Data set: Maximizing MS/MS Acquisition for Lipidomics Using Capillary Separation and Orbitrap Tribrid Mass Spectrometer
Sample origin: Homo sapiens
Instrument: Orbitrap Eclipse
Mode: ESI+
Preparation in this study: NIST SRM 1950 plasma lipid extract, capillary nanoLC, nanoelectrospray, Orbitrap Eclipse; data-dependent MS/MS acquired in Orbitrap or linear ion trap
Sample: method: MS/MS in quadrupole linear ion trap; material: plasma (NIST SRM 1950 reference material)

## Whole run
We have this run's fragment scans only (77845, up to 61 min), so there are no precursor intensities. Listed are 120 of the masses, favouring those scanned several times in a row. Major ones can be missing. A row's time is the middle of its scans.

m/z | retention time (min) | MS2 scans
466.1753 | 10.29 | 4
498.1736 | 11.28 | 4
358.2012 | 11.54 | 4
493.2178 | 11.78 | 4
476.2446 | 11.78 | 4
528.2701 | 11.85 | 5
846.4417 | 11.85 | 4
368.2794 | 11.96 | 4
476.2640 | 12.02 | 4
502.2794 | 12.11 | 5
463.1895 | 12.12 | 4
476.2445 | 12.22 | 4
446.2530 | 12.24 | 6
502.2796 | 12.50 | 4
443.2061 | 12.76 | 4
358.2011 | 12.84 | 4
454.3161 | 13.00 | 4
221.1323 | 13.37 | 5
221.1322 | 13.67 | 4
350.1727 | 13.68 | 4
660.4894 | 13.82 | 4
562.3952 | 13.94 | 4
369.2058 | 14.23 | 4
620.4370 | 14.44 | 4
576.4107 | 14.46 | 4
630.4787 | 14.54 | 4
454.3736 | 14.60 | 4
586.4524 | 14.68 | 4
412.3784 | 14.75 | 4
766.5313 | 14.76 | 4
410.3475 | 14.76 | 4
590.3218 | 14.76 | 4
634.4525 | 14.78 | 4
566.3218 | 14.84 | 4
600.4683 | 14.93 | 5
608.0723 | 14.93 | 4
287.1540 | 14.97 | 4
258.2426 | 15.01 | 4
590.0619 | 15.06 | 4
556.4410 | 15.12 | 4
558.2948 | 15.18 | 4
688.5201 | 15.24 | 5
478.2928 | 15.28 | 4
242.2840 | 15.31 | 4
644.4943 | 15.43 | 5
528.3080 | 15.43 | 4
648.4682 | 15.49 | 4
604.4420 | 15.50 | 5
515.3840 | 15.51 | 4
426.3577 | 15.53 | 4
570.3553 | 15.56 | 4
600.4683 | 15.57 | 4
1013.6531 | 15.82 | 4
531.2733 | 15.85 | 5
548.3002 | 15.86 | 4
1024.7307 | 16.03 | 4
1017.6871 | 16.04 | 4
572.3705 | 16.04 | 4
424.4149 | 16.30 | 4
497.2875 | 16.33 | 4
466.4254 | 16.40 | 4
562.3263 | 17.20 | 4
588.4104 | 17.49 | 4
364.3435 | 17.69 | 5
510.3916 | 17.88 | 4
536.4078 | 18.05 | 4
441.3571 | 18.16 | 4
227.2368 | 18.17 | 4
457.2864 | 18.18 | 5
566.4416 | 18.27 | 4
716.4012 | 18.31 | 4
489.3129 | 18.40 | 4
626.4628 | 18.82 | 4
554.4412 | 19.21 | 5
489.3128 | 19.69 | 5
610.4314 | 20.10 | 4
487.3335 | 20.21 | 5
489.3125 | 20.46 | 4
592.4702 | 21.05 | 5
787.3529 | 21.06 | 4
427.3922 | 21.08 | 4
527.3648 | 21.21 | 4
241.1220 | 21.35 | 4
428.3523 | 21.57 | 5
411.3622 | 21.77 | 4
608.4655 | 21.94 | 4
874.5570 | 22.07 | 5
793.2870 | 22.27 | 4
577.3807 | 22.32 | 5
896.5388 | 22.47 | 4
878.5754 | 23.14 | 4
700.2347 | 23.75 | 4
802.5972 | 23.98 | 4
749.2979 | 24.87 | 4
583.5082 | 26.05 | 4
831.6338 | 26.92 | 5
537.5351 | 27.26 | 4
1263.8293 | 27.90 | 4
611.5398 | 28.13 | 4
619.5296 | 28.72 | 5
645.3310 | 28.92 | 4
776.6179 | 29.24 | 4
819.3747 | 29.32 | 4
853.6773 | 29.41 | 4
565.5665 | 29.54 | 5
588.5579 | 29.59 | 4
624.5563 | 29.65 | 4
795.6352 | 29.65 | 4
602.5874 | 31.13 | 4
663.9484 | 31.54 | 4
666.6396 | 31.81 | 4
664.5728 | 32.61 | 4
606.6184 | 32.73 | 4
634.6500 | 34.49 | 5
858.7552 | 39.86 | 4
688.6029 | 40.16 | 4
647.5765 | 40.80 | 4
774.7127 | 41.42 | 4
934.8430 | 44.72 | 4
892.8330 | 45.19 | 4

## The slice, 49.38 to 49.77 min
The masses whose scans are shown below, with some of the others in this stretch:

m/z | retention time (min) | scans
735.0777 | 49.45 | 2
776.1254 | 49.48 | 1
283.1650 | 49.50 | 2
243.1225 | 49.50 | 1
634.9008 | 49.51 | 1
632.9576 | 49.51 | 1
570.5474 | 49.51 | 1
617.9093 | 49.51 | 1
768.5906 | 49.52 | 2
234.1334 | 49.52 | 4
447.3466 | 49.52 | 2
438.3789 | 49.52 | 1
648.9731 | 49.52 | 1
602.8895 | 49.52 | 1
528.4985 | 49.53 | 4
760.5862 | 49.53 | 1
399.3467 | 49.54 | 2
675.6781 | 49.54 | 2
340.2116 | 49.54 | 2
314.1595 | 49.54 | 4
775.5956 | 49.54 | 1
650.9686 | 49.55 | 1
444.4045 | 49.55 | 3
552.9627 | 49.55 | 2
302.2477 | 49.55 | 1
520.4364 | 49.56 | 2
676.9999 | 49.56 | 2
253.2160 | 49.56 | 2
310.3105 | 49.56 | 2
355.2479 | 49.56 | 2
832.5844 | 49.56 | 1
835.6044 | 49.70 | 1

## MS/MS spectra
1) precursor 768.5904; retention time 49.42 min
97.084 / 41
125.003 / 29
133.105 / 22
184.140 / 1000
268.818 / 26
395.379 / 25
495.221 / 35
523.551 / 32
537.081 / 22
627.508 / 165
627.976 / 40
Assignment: Ion formula probably C44H83NO7P+. Much of the strong signal is not assigned to this ion.

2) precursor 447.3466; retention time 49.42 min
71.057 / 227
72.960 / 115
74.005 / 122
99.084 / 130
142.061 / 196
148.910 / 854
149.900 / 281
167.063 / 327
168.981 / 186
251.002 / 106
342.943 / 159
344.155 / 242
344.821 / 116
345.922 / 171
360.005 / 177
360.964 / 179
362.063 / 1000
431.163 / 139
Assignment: Ion formula probably C28H47O4+. Much of the strong signal is not assigned to this ion.

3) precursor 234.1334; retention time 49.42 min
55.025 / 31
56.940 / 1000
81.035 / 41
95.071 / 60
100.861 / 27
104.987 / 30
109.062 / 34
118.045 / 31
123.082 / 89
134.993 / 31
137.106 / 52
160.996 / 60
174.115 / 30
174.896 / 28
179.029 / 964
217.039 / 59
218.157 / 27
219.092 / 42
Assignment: Ion formula probably C10H20NO5+. Much of the strong signal is not assigned to this ion.

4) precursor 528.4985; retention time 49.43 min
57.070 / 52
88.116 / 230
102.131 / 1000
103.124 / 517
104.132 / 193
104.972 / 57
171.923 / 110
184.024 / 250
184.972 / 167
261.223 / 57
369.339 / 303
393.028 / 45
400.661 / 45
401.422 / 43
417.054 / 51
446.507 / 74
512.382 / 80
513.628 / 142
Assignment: Ion formula probably C32H66NO4+. Much of the strong signal is not assigned to this ion.

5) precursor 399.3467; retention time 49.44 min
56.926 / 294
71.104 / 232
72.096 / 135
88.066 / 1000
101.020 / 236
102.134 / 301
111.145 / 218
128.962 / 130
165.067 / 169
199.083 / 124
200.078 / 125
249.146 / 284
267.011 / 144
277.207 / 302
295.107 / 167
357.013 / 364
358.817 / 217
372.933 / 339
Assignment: Ion formula probably C24H47O4+. Much of the strong signal is not assigned to this ion.

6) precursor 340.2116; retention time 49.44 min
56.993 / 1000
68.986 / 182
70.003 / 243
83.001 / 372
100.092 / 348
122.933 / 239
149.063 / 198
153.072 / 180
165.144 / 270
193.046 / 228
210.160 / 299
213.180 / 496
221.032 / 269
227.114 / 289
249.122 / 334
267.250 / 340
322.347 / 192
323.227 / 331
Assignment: Not annotated.

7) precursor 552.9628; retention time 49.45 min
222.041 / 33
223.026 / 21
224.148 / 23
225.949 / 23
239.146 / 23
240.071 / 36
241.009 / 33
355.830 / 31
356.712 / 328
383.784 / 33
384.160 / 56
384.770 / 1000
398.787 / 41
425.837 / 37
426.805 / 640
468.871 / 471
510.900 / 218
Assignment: Reads as inorganic or metal-containing ion.

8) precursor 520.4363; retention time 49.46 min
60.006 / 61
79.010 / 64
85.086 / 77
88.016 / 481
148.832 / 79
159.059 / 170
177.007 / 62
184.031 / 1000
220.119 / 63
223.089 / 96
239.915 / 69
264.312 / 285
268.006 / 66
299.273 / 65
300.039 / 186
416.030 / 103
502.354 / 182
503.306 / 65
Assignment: Ion formula probably C32H58NO4+.

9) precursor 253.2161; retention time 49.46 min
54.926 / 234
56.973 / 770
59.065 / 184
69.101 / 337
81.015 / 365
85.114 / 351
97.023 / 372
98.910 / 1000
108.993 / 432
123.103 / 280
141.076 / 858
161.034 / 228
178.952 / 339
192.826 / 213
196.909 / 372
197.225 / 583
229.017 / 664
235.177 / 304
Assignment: Ion formula probably C16H29O2+. Much of the strong signal is not assigned to this ion.

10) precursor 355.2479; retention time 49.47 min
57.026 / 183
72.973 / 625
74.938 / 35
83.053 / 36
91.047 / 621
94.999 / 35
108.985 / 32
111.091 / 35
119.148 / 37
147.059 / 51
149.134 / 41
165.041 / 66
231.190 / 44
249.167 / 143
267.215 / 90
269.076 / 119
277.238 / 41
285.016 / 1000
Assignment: Reads as siloxane background ion. This scan alone may not settle the call.

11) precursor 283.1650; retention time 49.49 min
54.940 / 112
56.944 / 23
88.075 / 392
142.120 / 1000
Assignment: Ion formula probably C14H23N2O4+. This scan alone may not settle the call. Much of the strong signal is not assigned to this ion.

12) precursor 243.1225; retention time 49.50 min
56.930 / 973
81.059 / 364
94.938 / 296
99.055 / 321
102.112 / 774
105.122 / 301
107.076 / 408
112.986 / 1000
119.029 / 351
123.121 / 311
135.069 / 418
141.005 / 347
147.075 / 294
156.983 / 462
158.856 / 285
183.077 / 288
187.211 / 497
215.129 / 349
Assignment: Ion formula probably C12H19O5+. This ion alone may not settle the call.

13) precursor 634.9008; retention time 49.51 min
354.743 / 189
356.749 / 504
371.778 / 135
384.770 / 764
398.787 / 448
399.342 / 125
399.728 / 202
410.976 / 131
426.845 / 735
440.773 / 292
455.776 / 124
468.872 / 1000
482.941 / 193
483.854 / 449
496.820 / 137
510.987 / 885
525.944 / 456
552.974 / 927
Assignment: Reads as inorganic or metal-containing ion.

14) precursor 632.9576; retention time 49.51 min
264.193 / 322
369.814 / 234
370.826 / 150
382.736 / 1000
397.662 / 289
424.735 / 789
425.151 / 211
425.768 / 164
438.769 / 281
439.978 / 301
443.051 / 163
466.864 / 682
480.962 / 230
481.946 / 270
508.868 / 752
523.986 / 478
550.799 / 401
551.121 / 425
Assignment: Reads as inorganic or metal-containing ion.

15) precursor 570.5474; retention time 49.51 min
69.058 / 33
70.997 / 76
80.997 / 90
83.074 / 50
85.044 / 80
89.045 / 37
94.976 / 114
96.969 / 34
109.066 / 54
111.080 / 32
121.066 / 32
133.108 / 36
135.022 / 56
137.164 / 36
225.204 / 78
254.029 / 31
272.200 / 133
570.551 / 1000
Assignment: No annotation.

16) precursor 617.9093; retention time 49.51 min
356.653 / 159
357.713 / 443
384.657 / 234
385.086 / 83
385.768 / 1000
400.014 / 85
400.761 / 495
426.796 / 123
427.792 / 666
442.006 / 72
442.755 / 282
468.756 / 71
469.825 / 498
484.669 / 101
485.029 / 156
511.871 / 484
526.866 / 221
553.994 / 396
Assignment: Reads as inorganic or metal-containing ion.

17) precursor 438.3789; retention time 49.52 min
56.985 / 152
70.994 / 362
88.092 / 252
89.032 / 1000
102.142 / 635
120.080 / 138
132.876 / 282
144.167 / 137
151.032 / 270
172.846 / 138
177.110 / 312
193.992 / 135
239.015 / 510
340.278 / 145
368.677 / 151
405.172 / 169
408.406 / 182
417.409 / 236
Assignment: No confident match or formula.

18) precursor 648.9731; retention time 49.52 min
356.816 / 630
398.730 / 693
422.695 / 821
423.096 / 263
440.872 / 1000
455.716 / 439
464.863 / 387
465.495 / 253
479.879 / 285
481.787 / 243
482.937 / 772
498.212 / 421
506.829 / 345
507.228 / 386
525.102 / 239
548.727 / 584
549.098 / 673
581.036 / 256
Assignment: Reads as inorganic or metal-containing ion.

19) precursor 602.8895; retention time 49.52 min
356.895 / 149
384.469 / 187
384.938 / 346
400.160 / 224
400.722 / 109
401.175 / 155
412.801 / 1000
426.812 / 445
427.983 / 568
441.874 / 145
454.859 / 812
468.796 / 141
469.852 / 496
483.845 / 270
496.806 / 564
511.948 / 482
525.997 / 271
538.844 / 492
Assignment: Reads as inorganic or metal-containing ion.

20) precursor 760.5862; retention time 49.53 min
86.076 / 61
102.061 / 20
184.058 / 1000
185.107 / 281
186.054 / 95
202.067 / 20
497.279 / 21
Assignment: The ion is C42H83NO8P+. This scan alone may not settle the call.

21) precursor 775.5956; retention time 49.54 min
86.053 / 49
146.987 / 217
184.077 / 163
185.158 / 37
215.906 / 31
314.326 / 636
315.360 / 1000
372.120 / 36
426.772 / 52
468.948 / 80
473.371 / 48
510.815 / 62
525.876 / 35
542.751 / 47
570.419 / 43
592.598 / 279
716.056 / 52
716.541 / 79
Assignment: Ion formula probably C42H84N2O8P+. Much of the strong signal is not assigned to this ion.

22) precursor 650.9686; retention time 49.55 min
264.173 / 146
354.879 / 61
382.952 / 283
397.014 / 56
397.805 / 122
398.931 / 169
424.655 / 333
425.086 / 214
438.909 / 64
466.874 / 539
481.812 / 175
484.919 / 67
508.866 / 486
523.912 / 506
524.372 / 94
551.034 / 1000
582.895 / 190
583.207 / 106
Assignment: Reads as inorganic or metal-containing ion.

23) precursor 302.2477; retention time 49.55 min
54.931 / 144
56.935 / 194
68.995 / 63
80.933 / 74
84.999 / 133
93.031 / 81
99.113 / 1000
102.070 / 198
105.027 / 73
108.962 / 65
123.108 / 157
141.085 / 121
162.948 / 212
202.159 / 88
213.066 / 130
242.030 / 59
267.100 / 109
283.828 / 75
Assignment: Ion formula probably C20H32NO+. Much of the strong signal is not assigned to this ion.

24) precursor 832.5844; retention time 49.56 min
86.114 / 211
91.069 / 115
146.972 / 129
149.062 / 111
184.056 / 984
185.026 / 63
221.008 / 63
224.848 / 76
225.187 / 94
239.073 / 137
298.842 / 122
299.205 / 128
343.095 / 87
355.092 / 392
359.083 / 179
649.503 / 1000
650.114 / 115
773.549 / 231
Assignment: Ion formula probably C48H83NO8P+. This scan alone may not settle the call.

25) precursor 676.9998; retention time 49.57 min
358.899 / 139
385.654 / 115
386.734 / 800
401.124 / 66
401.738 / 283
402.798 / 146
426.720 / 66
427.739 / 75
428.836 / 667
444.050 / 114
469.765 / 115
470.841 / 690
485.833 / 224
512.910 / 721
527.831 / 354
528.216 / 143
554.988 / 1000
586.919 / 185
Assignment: Reads as inorganic or metal-containing ion.

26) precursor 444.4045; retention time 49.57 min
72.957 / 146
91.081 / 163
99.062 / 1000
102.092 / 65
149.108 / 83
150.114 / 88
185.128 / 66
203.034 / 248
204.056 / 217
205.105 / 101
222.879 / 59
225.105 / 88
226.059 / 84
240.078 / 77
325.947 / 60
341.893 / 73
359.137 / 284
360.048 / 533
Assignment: Ion formula probably C26H54NO4+. Much of the strong signal is not assigned to this ion.

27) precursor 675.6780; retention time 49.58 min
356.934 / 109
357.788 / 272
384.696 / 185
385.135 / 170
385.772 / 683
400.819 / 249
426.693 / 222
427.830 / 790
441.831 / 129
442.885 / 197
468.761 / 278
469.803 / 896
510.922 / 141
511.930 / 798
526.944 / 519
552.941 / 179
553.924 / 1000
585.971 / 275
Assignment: Reads as inorganic or metal-containing ion.

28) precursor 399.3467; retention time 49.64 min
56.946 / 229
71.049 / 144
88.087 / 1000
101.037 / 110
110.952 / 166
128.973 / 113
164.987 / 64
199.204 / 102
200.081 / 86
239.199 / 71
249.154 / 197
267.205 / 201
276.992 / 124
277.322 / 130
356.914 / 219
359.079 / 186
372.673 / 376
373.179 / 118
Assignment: Ion formula probably C24H47O4+. Much of the strong signal is not assigned to this ion.

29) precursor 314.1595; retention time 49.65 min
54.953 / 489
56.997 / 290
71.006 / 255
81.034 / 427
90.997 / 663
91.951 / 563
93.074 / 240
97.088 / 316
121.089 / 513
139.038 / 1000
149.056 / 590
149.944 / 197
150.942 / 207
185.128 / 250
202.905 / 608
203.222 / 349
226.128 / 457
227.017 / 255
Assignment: Ion formula probably C15H24NO6+. Much of the strong signal is not assigned to this ion.

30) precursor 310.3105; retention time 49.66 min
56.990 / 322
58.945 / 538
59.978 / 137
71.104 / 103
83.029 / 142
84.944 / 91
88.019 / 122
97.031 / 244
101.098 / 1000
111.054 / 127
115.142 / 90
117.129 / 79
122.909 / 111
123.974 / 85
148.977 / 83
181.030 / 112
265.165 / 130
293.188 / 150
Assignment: Ion formula probably C20H40NO+. Much of the strong signal is not assigned to this ion.

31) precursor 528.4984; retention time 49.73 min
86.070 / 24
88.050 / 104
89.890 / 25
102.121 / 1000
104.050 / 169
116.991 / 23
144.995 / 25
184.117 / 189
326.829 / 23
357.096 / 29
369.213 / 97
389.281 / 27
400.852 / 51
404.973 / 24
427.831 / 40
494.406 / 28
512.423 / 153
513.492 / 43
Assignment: Ion formula probably C32H66NO4+. Much of the strong signal is not assigned to this ion.

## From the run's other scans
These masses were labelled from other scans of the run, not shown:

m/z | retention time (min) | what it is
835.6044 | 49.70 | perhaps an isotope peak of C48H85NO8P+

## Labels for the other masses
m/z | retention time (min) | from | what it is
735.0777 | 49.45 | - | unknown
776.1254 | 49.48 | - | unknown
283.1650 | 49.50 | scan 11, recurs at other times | tentatively C14H23N2O4+ (the spectrum may be mixed) (perhaps background, or a peak's tail)
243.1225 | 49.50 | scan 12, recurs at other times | tentatively C12H19O5+ (perhaps background, or a peak's tail)
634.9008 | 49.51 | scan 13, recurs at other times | probably an inorganic or metal-containing ion (perhaps background, or a peak's tail)
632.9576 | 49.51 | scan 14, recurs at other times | probably an inorganic or metal-containing ion (perhaps background, or a peak's tail)
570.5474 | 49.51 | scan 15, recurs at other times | unknown (perhaps background, or a peak's tail)
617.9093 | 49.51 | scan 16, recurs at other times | probably an inorganic or metal-containing ion (perhaps background, or a peak's tail)
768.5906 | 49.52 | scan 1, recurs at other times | tentatively C44H83NO7P+ (the spectrum may be mixed) (perhaps background, or a peak's tail)
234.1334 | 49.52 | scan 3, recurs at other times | tentatively C10H20NO5+ (the spectrum may be mixed) (perhaps background, or a peak's tail)
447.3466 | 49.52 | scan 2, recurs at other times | tentatively C28H47O4+ (the spectrum may be mixed) (perhaps background, or a peak's tail)
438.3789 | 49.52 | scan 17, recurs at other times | unknown (perhaps background, or a peak's tail)
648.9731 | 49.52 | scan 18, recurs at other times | probably an inorganic or metal-containing ion (perhaps background, or a peak's tail)
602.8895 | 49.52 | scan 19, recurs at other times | probably an inorganic or metal-containing ion (perhaps background, or a peak's tail)
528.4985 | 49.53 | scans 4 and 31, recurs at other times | tentatively C32H66NO4+ (the spectrum may be mixed) (perhaps background, or a peak's tail)
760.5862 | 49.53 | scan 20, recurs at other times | probably C42H83NO8P+ (perhaps background, or a peak's tail)
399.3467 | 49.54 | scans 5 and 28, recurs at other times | tentatively C24H47O4+ (the spectrum may be mixed) (perhaps background, or a peak's tail)
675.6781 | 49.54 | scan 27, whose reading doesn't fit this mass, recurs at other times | unknown (perhaps background, or a peak's tail)
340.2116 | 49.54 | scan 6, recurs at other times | unknown (perhaps background, or a peak's tail)
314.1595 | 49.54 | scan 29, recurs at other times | tentatively C15H24NO6+ (the spectrum may be mixed) (perhaps background, or a peak's tail)
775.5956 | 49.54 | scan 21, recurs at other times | tentatively C42H84N2O8P+ (the spectrum may be mixed) (perhaps background, or a peak's tail)
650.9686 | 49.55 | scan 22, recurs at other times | probably an inorganic or metal-containing ion (perhaps background, or a peak's tail)
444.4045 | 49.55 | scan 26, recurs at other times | tentatively C26H54NO4+ (the spectrum may be mixed) (perhaps background, or a peak's tail)
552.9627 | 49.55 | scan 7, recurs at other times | probably an inorganic or metal-containing ion (perhaps background, or a peak's tail)
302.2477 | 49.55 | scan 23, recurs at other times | tentatively C20H32NO+ (the spectrum may be mixed) (perhaps background, or a peak's tail)
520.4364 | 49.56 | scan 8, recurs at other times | tentatively C32H58NO4+ (perhaps background, or a peak's tail)
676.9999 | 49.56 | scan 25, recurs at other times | probably an inorganic or metal-containing ion (perhaps background, or a peak's tail)
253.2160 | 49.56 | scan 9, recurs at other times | tentatively C16H29O2+ (the spectrum may be mixed) (perhaps background, or a peak's tail)
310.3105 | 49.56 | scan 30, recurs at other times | tentatively C20H40NO+ (the spectrum may be mixed) (perhaps background, or a peak's tail)
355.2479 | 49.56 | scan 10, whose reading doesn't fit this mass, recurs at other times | unknown (perhaps background, or a peak's tail)
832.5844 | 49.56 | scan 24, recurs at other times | tentatively C48H83NO8P+ (perhaps background, or a peak's tail)